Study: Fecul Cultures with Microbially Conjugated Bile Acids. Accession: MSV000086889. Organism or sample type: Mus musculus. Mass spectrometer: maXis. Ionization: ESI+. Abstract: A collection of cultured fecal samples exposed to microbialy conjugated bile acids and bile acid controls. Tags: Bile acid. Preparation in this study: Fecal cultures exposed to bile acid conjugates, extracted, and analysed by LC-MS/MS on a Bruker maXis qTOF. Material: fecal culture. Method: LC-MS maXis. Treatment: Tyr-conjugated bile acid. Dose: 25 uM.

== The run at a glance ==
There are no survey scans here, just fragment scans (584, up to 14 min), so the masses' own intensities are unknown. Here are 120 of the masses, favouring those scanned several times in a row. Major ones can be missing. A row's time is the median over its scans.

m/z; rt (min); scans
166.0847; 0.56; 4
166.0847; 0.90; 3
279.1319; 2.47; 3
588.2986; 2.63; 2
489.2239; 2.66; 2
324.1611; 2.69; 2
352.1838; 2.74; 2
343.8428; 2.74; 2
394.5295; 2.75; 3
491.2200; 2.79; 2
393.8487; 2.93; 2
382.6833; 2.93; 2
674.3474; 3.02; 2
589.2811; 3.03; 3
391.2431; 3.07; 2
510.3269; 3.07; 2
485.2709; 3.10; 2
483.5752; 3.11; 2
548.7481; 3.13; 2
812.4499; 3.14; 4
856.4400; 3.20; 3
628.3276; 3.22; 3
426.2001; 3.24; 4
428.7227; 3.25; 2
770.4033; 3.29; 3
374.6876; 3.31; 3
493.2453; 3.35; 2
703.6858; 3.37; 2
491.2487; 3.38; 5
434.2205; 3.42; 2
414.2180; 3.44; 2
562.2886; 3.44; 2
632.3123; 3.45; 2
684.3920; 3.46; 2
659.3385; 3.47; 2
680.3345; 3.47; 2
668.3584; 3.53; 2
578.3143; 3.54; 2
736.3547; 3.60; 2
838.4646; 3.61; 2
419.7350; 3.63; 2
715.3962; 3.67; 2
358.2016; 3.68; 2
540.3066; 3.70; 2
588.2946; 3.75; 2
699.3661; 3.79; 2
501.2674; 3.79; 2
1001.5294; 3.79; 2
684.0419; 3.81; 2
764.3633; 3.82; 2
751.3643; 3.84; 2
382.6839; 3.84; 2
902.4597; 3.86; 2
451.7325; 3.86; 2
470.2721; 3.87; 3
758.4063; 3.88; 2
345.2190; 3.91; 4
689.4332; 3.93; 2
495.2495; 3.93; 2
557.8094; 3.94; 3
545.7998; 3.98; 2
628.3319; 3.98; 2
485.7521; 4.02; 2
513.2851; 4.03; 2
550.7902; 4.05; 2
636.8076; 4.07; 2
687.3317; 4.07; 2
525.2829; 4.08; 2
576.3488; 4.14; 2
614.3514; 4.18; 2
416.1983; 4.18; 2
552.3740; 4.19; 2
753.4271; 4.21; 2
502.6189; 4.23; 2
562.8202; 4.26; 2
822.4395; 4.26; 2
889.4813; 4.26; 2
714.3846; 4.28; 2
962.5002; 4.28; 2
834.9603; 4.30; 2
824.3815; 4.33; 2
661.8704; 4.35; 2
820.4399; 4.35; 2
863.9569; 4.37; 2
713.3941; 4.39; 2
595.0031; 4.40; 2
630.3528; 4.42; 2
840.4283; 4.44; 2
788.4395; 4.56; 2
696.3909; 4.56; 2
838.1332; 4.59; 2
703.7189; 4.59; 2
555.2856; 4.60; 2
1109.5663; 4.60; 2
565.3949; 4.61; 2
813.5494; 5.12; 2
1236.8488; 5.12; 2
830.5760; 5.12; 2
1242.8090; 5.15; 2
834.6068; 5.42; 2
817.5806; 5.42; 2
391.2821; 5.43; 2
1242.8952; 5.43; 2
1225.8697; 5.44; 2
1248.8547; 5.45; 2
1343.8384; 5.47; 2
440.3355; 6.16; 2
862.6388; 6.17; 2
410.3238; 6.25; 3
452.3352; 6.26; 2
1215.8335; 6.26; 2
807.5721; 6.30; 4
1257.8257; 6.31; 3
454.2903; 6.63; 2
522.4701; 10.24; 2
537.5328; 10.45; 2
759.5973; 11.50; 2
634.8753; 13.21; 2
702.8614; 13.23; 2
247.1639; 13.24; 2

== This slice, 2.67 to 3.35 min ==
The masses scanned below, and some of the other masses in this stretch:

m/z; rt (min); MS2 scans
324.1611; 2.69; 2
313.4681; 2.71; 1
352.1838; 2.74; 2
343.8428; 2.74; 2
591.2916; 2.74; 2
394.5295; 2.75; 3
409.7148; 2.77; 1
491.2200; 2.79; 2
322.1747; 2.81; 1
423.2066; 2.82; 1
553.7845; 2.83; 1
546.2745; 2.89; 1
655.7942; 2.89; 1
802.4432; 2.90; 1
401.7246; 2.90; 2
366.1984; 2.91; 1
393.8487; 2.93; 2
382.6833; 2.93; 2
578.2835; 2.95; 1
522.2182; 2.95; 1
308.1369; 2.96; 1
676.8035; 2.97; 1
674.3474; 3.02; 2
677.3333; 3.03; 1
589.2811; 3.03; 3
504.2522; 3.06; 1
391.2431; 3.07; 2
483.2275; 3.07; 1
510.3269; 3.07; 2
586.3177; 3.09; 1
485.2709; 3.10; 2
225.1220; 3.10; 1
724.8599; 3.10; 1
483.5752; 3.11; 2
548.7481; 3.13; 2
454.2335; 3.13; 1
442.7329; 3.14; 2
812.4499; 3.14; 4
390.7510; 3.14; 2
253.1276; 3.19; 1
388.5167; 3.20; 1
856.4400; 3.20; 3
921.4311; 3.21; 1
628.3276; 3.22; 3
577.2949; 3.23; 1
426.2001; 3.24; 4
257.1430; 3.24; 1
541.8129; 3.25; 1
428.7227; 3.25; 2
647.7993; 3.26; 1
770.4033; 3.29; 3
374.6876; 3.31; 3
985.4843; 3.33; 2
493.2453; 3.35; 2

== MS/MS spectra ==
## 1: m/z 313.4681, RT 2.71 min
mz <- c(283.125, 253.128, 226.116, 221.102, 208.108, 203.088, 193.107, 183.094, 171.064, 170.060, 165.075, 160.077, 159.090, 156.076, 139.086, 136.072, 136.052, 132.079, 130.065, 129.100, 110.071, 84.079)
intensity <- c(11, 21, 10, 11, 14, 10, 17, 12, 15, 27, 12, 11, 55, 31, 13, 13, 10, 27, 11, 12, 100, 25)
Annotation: Low-mass fragments fit 84.079 C5H10N+. Commonly read as 84.079 (lysine or pipecolate immonium), though other structures fit.

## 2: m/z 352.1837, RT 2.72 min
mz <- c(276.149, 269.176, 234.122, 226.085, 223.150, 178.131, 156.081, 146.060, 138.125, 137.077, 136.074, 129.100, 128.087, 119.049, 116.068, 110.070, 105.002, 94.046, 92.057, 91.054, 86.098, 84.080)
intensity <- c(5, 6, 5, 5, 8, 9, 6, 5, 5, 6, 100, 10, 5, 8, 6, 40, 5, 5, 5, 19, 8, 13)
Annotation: Best ion formula, uncertain: C17H26N3O5+. This scan alone may not settle the call. (p = 0.85).
Candidates for C17H25N3O5 [M+H]+, with the chance of each:
- CC(=O)NCCCCC(NC(=O)C(N)Cc1ccc(O)cc1)C(=O)O (in silico) 0.04
- Tyr-Val-Ala, CC(NC(=O)C(NC(=O)C(N)Cc1ccc(O)cc1)C(C)C)C(=O)O 0.04
- Tyr-Leu-Gly, CC(C)CC(NC(=O)C(N)Cc1ccc(O)cc1)C(=O)NCC(=O)O 0.04
- Tyr-Ala-Val, CC(NC(=O)C(N)Cc1ccc(O)cc1)C(=O)NC(C(=O)O)C(C)C 0.03
- Tyr-Ile-Gly, CCC(C)C(NC(=O)C(N)Cc1ccc(O)cc1)C(=O)NCC(=O)O 0.03
- other 0.82

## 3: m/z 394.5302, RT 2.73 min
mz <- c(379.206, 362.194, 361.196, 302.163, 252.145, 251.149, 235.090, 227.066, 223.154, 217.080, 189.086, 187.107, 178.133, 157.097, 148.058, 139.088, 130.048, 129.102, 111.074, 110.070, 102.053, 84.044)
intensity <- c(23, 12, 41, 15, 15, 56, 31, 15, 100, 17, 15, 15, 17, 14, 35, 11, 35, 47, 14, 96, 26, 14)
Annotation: Low-mass fragments fit 102.053 C4H8NO2+, 84.044 C4H6NO+.

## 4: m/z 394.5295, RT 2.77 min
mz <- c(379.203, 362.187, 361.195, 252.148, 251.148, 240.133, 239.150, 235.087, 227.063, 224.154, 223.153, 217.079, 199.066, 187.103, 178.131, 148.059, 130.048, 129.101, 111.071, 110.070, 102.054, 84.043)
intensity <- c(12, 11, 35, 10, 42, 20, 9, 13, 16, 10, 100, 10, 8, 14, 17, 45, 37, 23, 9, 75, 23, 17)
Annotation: Low-mass fragments fit 102.054 C4H8NO2+.

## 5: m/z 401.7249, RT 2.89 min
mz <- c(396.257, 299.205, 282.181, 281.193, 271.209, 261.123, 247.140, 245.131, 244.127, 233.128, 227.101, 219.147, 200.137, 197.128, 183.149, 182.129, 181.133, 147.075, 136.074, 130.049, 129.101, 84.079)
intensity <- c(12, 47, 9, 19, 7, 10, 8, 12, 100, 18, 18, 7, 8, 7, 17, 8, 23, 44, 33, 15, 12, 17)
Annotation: Low-mass fragments fit 130.049 C5H8NO3+, 84.079 C5H10N+. Commonly read as 84.079 (lysine or pipecolate immonium), though other structures fit.

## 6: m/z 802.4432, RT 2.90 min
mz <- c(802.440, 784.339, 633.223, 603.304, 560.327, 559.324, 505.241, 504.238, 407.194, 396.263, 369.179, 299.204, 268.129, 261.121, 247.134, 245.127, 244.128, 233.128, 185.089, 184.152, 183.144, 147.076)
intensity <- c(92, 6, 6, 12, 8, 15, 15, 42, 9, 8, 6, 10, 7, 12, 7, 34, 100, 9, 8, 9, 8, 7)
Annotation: Fragment formulas: 299.204 C14H27N4O3+, 261.121 C14H17N2O3+, 147.076 C5H11N2O3+. Likely formula C38H59N9O10 ([M+H]+, ion C38H60N9O10+). (p = 0.91). Likely class: Carboxylic acids and derivatives.
Candidates for C38H59N9O10 [M+H]+, with the chance of each:
- CC(NC(=O)C(N)CCCCN)C(=O)NC(C(=O)N1CCCC1C(=O)NC(Cc1ccc(O)cc1)C(=O)N1CCCC1C(=O)NC(CCC(N)=O)C(=O)O)C(C)C 0.52
- CC(N)C(=O)NC(CCCCN)C(=O)NC(C(=O)N1CCCC1C(=O)NC(Cc1ccc(O)cc1)C(=O)N1CCCC1C(=O)NC(CCC(N)=O)C(=O)O)C(C)C (in silico) 0.04
- other 0.44

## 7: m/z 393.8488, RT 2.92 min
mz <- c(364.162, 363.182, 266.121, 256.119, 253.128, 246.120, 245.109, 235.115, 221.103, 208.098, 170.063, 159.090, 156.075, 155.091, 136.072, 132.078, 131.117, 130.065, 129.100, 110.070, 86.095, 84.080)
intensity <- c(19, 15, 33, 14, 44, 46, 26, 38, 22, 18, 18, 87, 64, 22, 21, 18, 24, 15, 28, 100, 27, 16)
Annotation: Low-mass fragments fit 86.095 C5H12N+, 84.080 C5H10N+. Commonly read as 86.095 (leucine or isoleucine immonium), 84.080 (lysine or pipecolate immonium), though other structures fit.

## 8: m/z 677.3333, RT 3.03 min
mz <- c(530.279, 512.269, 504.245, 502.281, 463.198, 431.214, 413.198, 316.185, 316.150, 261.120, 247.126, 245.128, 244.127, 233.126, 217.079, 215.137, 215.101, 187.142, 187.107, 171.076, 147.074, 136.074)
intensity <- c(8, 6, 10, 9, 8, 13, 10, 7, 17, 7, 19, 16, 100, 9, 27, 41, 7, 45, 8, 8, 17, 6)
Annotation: Fragment formulas: 244.127 C10H18N3O4+, 215.137 C10H19N2O3+, 187.142 C9H19N2O2+. Likely formula C28H48N6O13 ([M+H]+, ion C28H49N6O13+). (p = 0.90) Likely class: Carboxylic acids and derivatives.

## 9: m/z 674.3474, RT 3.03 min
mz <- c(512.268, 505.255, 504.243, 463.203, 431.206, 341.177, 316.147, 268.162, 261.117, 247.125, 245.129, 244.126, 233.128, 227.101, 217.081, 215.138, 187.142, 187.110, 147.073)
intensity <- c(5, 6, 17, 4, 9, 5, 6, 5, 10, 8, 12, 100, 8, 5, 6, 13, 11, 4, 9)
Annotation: Assigned product ions: 261.117 C9H17N4O5+, 247.125 C10H19N2O5+, 244.126 C10H18N3O4+, 233.128 C13H17N2O2+, 215.138 C10H19N2O3+, 187.142 C9H19N2O2+. Likely formula C32H47N7O9 ([M+H]+, ion C32H48N7O9+). (p = 0.77).
Candidates for C32H47N7O9 [M+H]+, with the chance of each:
- CC(N)C(=O)NC(C(=O)N1CCCC1C(=O)NC(Cc1ccc(O)cc1)C(=O)N1CCCC1C(=O)NC(CCC(N)=O)C(=O)O)C(C)C 0.14
- other 0.86

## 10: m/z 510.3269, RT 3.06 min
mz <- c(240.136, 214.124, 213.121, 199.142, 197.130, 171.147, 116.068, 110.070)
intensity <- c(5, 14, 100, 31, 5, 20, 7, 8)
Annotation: Likely CC(C)C(N)C(=O)NC(C(=O)NC(C(=O)N1CCCC1C(=O)N1CCCC1C(=O)O)C(C)C)C(C)C or a close isomer (C25H43N5O6, [M+H]+). (p = 0.74)

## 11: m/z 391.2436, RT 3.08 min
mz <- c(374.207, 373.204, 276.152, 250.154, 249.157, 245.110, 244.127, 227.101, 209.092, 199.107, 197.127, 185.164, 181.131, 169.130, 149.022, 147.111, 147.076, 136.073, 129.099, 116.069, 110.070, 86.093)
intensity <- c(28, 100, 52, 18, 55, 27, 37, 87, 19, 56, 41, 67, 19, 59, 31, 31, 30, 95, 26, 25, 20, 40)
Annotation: Low-mass fragments fit 147.111 C6H15N2O2+, 116.069 C5H10NO2+.

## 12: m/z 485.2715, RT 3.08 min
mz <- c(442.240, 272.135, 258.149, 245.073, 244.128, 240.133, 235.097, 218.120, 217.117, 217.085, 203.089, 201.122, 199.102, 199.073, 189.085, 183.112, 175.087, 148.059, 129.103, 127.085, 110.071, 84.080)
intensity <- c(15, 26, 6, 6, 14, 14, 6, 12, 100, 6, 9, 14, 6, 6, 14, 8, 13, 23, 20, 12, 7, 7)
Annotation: Low-mass fragments fit 84.080 C5H10N+.

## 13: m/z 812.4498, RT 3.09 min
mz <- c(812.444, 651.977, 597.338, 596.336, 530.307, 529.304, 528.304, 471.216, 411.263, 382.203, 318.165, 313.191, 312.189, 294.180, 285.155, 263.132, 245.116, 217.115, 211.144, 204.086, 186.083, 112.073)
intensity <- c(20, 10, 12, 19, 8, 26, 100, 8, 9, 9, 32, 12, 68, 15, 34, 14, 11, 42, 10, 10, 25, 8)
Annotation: Likely formula C36H61N9O12 ([M+H]+, ion C36H62N9O12+). (p = 0.76)

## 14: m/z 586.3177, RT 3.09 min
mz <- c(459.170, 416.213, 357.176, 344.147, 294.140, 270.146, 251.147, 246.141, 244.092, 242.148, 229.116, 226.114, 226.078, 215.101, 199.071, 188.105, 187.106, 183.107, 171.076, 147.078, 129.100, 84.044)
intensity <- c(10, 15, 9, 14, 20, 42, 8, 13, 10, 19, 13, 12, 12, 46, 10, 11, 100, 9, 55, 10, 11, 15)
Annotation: Low-mass fragments fit 84.044 C4H6NO+.

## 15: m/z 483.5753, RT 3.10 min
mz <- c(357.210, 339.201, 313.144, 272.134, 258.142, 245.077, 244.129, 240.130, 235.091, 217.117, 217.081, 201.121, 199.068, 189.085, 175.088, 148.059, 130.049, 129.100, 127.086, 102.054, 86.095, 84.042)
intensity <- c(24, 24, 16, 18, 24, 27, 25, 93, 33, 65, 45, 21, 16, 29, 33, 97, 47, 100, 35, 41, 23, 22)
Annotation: Low-mass fragments fit 130.049 C5H8NO3+, 102.054 C4H8NO2+, 86.095 C5H12N+. Commonly read as 86.095 (leucine or isoleucine immonium), though other structures fit.

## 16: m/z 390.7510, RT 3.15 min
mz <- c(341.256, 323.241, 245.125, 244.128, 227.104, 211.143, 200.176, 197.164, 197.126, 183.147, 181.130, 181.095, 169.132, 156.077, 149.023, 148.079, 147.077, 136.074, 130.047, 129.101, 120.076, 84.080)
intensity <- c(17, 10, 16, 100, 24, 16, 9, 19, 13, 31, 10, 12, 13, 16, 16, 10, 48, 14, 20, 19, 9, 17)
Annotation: Low-mass fragments fit 84.080 C5H10N+. Commonly read as 84.080 (lysine or pipecolate immonium), though other structures fit.

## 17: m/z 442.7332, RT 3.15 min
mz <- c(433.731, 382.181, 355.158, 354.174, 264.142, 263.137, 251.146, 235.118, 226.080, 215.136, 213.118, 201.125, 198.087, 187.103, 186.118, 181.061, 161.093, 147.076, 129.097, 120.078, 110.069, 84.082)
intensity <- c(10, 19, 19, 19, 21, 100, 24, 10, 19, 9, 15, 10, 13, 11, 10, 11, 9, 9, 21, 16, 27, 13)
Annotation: Low-mass fragments fit 84.082 C5H10N+.

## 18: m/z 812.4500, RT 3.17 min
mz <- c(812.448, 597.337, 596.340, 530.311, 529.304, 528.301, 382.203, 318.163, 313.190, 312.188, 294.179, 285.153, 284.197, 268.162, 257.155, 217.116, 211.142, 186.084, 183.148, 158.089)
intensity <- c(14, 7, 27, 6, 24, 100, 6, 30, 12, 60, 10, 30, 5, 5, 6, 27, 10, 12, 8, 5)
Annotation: Fragment formulas: 294.179 C15H24N3O3+, 211.142 C11H19N2O2+, 183.148 C10H19N2O+. Likely formula C36H61N9O12 ([M+H]+, ion C36H62N9O12+). (p = 0.80)

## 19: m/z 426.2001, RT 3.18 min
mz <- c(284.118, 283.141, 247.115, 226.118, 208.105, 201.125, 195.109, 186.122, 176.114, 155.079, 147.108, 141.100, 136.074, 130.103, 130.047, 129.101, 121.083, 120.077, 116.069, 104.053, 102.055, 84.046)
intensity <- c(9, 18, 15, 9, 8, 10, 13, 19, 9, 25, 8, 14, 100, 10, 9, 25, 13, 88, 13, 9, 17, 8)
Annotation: Tentatively Phe-Tyr-Pro, NC(Cc1ccccc1)C(=O)NC(Cc1ccc(O)cc1)C(=O)N1CCCC1C(=O)O or a related isomer (C23H27N3O5, [M+H]+). This scan alone may not settle the call. (p = 0.56)

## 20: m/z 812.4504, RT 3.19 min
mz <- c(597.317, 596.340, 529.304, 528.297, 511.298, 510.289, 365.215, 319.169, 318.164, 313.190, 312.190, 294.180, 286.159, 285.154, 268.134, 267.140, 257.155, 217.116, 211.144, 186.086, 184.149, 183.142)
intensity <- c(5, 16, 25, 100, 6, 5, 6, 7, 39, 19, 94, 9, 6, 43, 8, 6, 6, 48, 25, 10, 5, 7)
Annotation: Assigned product ions: 211.144 C16H19+, 186.086 C7H12N3O3+. Likely formula C36H61N9O12 ([M+H]+, ion C36H62N9O12+). (p = 0.79)

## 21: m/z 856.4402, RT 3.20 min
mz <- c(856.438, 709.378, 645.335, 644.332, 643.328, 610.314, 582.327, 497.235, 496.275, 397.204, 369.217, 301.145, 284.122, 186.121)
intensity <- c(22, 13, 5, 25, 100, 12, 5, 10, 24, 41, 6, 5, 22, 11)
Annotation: Likely formula C37H61N9O14 ([M+H]+, ion C37H62N9O14+). (p = 0.82).
Candidates for C37H61N9O14 [M+H]+, with the chance of each:
- CCC(C)C(NC(=O)C(CCC(=O)O)NC(=O)CNC(=O)C1CCCN1C(=O)C(NC(=O)C(N)CC(N)=O)C(C)C)C(=O)NC(C(=O)NC(CCC(=O)O)C(=O)O)C(C)C (in silico) 0.07
- CC(C)CC(NC(=O)C(CCC(=O)O)NC(=O)CNC(=O)C1CCCN1C(=O)C(NC(=O)C(N)CC(N)=O)C(C)C)C(=O)NC(C(=O)NC(CCC(=O)O)C(=O)O)C(C)C (in silico) 0.04
- other 0.89

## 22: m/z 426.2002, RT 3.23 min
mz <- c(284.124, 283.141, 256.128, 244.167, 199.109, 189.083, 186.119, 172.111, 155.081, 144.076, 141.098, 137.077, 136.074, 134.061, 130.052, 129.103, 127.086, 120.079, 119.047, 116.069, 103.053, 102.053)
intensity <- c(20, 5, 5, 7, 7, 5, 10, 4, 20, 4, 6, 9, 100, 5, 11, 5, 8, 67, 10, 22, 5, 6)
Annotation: Fragments: 199.109 C14H15O+, 155.081 C7H11N2O2+, 136.074 C8H10NO+, 127.086 C6H11N2O+, 120.079 C8H10N+, 116.069 C5H10NO2+. Tentatively Phe-Tyr-Pro, NC(Cc1ccccc1)C(=O)NC(Cc1ccc(O)cc1)C(=O)N1CCCC1C(=O)O or a related isomer (C23H27N3O5, [M+H]+). (p = 0.58)

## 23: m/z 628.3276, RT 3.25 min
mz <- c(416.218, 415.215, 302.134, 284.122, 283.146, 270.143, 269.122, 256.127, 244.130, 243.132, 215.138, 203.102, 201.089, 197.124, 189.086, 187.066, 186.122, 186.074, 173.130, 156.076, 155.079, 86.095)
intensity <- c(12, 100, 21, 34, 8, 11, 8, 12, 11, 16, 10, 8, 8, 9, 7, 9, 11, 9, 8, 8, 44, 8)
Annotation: Likely formula C27H45N7O10 ([M+H]+, ion C27H46N7O10+). This scan alone may not settle the call. (p = 0.92)

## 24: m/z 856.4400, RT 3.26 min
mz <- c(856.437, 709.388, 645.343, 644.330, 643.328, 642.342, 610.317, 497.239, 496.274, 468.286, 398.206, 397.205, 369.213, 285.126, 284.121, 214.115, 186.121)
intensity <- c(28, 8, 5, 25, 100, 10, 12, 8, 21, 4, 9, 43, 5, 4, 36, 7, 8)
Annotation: Likely formula C37H61N9O14 ([M+H]+, ion C37H62N9O14+). (p = 0.83).
Candidates for C37H61N9O14 [M+H]+, with the chance of each:
- CCC(C)C(NC(=O)C(CCC(=O)O)NC(=O)CNC(=O)C1CCCN1C(=O)C(NC(=O)C(N)CC(N)=O)C(C)C)C(=O)NC(C(=O)NC(CCC(=O)O)C(=O)O)C(C)C (in silico) 0.07
- CC(C)CC(NC(=O)C(CCC(=O)O)NC(=O)CNC(=O)C1CCCN1C(=O)C(NC(=O)C(N)CC(N)=O)C(C)C)C(=O)NC(C(=O)NC(CCC(=O)O)C(=O)O)C(C)C (in silico) 0.04
- other 0.89

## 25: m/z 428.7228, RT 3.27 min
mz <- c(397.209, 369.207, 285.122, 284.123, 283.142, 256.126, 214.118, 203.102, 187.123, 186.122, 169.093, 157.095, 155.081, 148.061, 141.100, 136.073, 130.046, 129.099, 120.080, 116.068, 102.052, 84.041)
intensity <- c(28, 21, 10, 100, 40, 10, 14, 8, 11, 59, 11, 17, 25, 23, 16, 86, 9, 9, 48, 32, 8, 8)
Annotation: Low-mass fragments fit 120.080 C8H10N+, 116.068 C5H10NO2+. Commonly read as 120.080 (phenylalanine immonium), though other structures fit.

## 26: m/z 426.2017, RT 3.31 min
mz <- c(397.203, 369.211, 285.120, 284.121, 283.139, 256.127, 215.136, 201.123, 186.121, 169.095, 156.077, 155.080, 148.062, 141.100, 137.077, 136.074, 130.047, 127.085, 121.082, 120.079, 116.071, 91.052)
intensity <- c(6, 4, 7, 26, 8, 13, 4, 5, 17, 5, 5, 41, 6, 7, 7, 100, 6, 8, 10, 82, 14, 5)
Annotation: Tentatively Phe-Tyr-Pro, NC(Cc1ccccc1)C(=O)NC(Cc1ccc(O)cc1)C(=O)N1CCCC1C(=O)O or a related isomer (C23H27N3O5, [M+H]+). (p = 0.61) Likely class: Carboxylic acids and derivatives.

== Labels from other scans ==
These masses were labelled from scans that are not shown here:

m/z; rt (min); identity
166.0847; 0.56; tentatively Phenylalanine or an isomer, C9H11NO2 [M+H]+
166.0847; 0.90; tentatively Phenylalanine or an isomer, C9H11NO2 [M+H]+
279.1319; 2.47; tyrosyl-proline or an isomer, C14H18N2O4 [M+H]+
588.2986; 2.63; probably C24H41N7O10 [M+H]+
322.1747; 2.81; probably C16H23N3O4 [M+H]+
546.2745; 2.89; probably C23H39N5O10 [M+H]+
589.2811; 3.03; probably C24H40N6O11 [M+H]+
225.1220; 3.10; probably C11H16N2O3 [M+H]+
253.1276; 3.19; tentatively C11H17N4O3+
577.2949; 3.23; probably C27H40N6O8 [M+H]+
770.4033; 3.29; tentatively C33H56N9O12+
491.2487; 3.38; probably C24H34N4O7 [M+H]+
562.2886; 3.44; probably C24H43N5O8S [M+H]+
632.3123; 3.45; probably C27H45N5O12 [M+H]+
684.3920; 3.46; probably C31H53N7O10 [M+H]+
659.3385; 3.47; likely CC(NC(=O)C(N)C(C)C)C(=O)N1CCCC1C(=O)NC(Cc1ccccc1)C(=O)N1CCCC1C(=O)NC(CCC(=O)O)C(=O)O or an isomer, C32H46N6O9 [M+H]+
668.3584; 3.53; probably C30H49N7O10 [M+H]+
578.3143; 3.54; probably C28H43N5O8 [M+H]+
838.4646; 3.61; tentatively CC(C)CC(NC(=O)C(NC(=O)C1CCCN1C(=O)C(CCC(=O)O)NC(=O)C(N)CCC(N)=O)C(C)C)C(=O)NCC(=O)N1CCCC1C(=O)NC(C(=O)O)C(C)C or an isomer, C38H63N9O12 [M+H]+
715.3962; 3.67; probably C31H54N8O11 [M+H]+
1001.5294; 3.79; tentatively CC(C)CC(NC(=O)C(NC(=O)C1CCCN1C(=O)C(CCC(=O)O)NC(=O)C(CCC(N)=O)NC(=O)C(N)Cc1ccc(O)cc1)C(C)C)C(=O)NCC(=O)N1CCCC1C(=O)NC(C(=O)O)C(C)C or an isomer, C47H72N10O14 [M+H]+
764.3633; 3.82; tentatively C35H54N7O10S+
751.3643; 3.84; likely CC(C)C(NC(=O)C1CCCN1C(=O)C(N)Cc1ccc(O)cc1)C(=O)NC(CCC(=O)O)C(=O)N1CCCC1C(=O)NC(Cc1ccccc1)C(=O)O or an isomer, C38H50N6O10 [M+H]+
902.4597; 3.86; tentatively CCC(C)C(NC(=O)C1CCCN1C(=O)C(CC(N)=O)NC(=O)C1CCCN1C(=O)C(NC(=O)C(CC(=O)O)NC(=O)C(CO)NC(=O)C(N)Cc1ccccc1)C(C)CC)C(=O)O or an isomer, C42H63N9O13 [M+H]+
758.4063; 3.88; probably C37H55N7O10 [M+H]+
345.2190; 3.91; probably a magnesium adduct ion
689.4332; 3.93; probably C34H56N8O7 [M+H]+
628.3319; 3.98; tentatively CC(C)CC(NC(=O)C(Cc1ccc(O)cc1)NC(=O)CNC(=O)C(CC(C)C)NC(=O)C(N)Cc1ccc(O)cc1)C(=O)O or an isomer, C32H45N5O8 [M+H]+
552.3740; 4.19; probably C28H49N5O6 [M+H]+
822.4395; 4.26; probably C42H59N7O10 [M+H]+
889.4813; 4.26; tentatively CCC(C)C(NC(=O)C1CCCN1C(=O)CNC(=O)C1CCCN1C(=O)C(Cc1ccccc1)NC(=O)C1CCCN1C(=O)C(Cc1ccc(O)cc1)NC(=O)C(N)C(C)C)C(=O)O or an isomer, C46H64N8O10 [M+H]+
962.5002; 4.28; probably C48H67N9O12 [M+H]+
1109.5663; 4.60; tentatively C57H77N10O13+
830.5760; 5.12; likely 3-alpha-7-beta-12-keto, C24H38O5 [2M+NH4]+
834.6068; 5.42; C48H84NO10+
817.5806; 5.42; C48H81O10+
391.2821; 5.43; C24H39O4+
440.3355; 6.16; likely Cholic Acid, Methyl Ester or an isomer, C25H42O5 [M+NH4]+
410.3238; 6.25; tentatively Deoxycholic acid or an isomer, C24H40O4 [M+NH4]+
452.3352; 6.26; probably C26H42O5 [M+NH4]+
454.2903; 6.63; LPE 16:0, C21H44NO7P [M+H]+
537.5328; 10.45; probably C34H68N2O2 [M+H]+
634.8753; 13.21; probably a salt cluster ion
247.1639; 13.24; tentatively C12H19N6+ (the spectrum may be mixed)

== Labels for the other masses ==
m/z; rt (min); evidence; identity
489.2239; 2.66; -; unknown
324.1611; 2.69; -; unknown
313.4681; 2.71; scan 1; unknown
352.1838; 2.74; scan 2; tentatively C17H26N3O5+
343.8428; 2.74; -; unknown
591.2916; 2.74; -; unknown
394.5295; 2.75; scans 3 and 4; unknown
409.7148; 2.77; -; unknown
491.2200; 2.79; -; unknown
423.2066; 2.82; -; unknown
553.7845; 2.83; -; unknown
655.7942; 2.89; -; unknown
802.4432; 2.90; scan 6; probably C38H59N9O10 [M+H]+
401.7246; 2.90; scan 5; unknown
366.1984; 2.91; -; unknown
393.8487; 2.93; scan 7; unknown
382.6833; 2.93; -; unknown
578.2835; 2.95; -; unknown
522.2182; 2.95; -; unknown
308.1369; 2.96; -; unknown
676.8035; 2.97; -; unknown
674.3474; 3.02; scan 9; probably C32H47N7O9 [M+H]+
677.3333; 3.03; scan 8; probably C28H48N6O13 [M+H]+
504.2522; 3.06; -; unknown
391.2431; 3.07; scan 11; unknown
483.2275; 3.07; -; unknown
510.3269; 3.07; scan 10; likely CC(C)C(N)C(=O)NC(C(=O)NC(C(=O)N1CCCC1C(=O)N1CCCC1C(=O)O)C(C)C)C(C)C or an isomer, C25H43N5O6 [M+H]+
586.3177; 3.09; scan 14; unknown
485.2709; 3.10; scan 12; unknown
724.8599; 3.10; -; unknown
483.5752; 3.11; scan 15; unknown
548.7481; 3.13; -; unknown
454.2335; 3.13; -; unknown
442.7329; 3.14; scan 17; unknown
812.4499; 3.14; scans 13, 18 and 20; probably C36H61N9O12 [M+H]+
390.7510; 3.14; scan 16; unknown
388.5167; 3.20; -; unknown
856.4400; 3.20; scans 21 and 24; probably C37H61N9O14 [M+H]+
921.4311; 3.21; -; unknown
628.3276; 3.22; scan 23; probably C27H45N7O10 [M+H]+
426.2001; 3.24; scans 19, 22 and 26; tentatively Phe-Tyr-Pro or an isomer, C23H27N3O5 [M+H]+
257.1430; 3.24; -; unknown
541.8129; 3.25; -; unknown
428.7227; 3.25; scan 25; unknown
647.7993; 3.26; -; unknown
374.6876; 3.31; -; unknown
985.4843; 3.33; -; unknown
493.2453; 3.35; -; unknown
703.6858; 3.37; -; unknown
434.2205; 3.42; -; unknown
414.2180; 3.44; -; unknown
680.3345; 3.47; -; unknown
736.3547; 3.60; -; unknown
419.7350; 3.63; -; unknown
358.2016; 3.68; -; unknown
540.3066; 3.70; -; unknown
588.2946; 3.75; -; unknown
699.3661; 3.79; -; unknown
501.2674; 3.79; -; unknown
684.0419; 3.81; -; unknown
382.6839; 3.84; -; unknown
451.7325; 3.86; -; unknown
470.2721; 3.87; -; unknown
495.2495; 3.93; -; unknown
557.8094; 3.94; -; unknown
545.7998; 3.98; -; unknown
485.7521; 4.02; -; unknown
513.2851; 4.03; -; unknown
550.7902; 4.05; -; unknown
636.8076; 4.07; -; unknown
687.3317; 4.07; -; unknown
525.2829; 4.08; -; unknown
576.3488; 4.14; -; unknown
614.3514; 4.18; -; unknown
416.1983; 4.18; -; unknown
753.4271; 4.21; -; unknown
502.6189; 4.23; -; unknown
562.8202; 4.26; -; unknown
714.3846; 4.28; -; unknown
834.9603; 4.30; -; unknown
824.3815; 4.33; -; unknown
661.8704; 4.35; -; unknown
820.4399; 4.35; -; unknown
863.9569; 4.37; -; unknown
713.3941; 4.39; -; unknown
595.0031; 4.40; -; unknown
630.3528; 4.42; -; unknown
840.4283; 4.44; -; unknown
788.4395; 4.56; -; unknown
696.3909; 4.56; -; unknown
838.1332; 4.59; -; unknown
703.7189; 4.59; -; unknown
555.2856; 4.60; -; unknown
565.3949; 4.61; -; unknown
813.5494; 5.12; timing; probably [2M+H]+ of the molecule that gives 830.5760 (likely 3-alpha-7-beta-12-keto)
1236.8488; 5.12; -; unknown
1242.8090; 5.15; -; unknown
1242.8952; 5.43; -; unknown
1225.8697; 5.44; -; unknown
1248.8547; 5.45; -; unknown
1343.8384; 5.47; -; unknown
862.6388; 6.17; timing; probably [2M+NH4]+ of the molecule that gives 440.3355 (likely Cholic Acid, Methyl Ester or an isomer)
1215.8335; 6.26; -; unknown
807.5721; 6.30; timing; probably [2M+Na]+ of the molecule that gives 410.3238 (tentatively Deoxycholic acid or an isomer)
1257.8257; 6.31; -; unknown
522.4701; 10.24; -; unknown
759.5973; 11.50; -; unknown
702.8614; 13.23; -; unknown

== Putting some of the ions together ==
- At 5.12 min, 2 masses probably come from one molecule, likely 3-alpha-7-beta-12-keto (C24H38O5): 830.5760 [2M+NH4]+ and 813.5494 [2M+H]+.
- At 6.16 min, 2 masses probably come from one molecule, likely Cholic Acid, Methyl Ester or an isomer (C25H42O5): 440.3355 [M+NH4]+ and 862.6388 [2M+NH4]+.
- At 6.25 min, 2 masses probably come from one molecule, tentatively Deoxycholic acid or an isomer (C24H40O4): 410.3238 [M+NH4]+ and 807.5721 [2M+Na]+.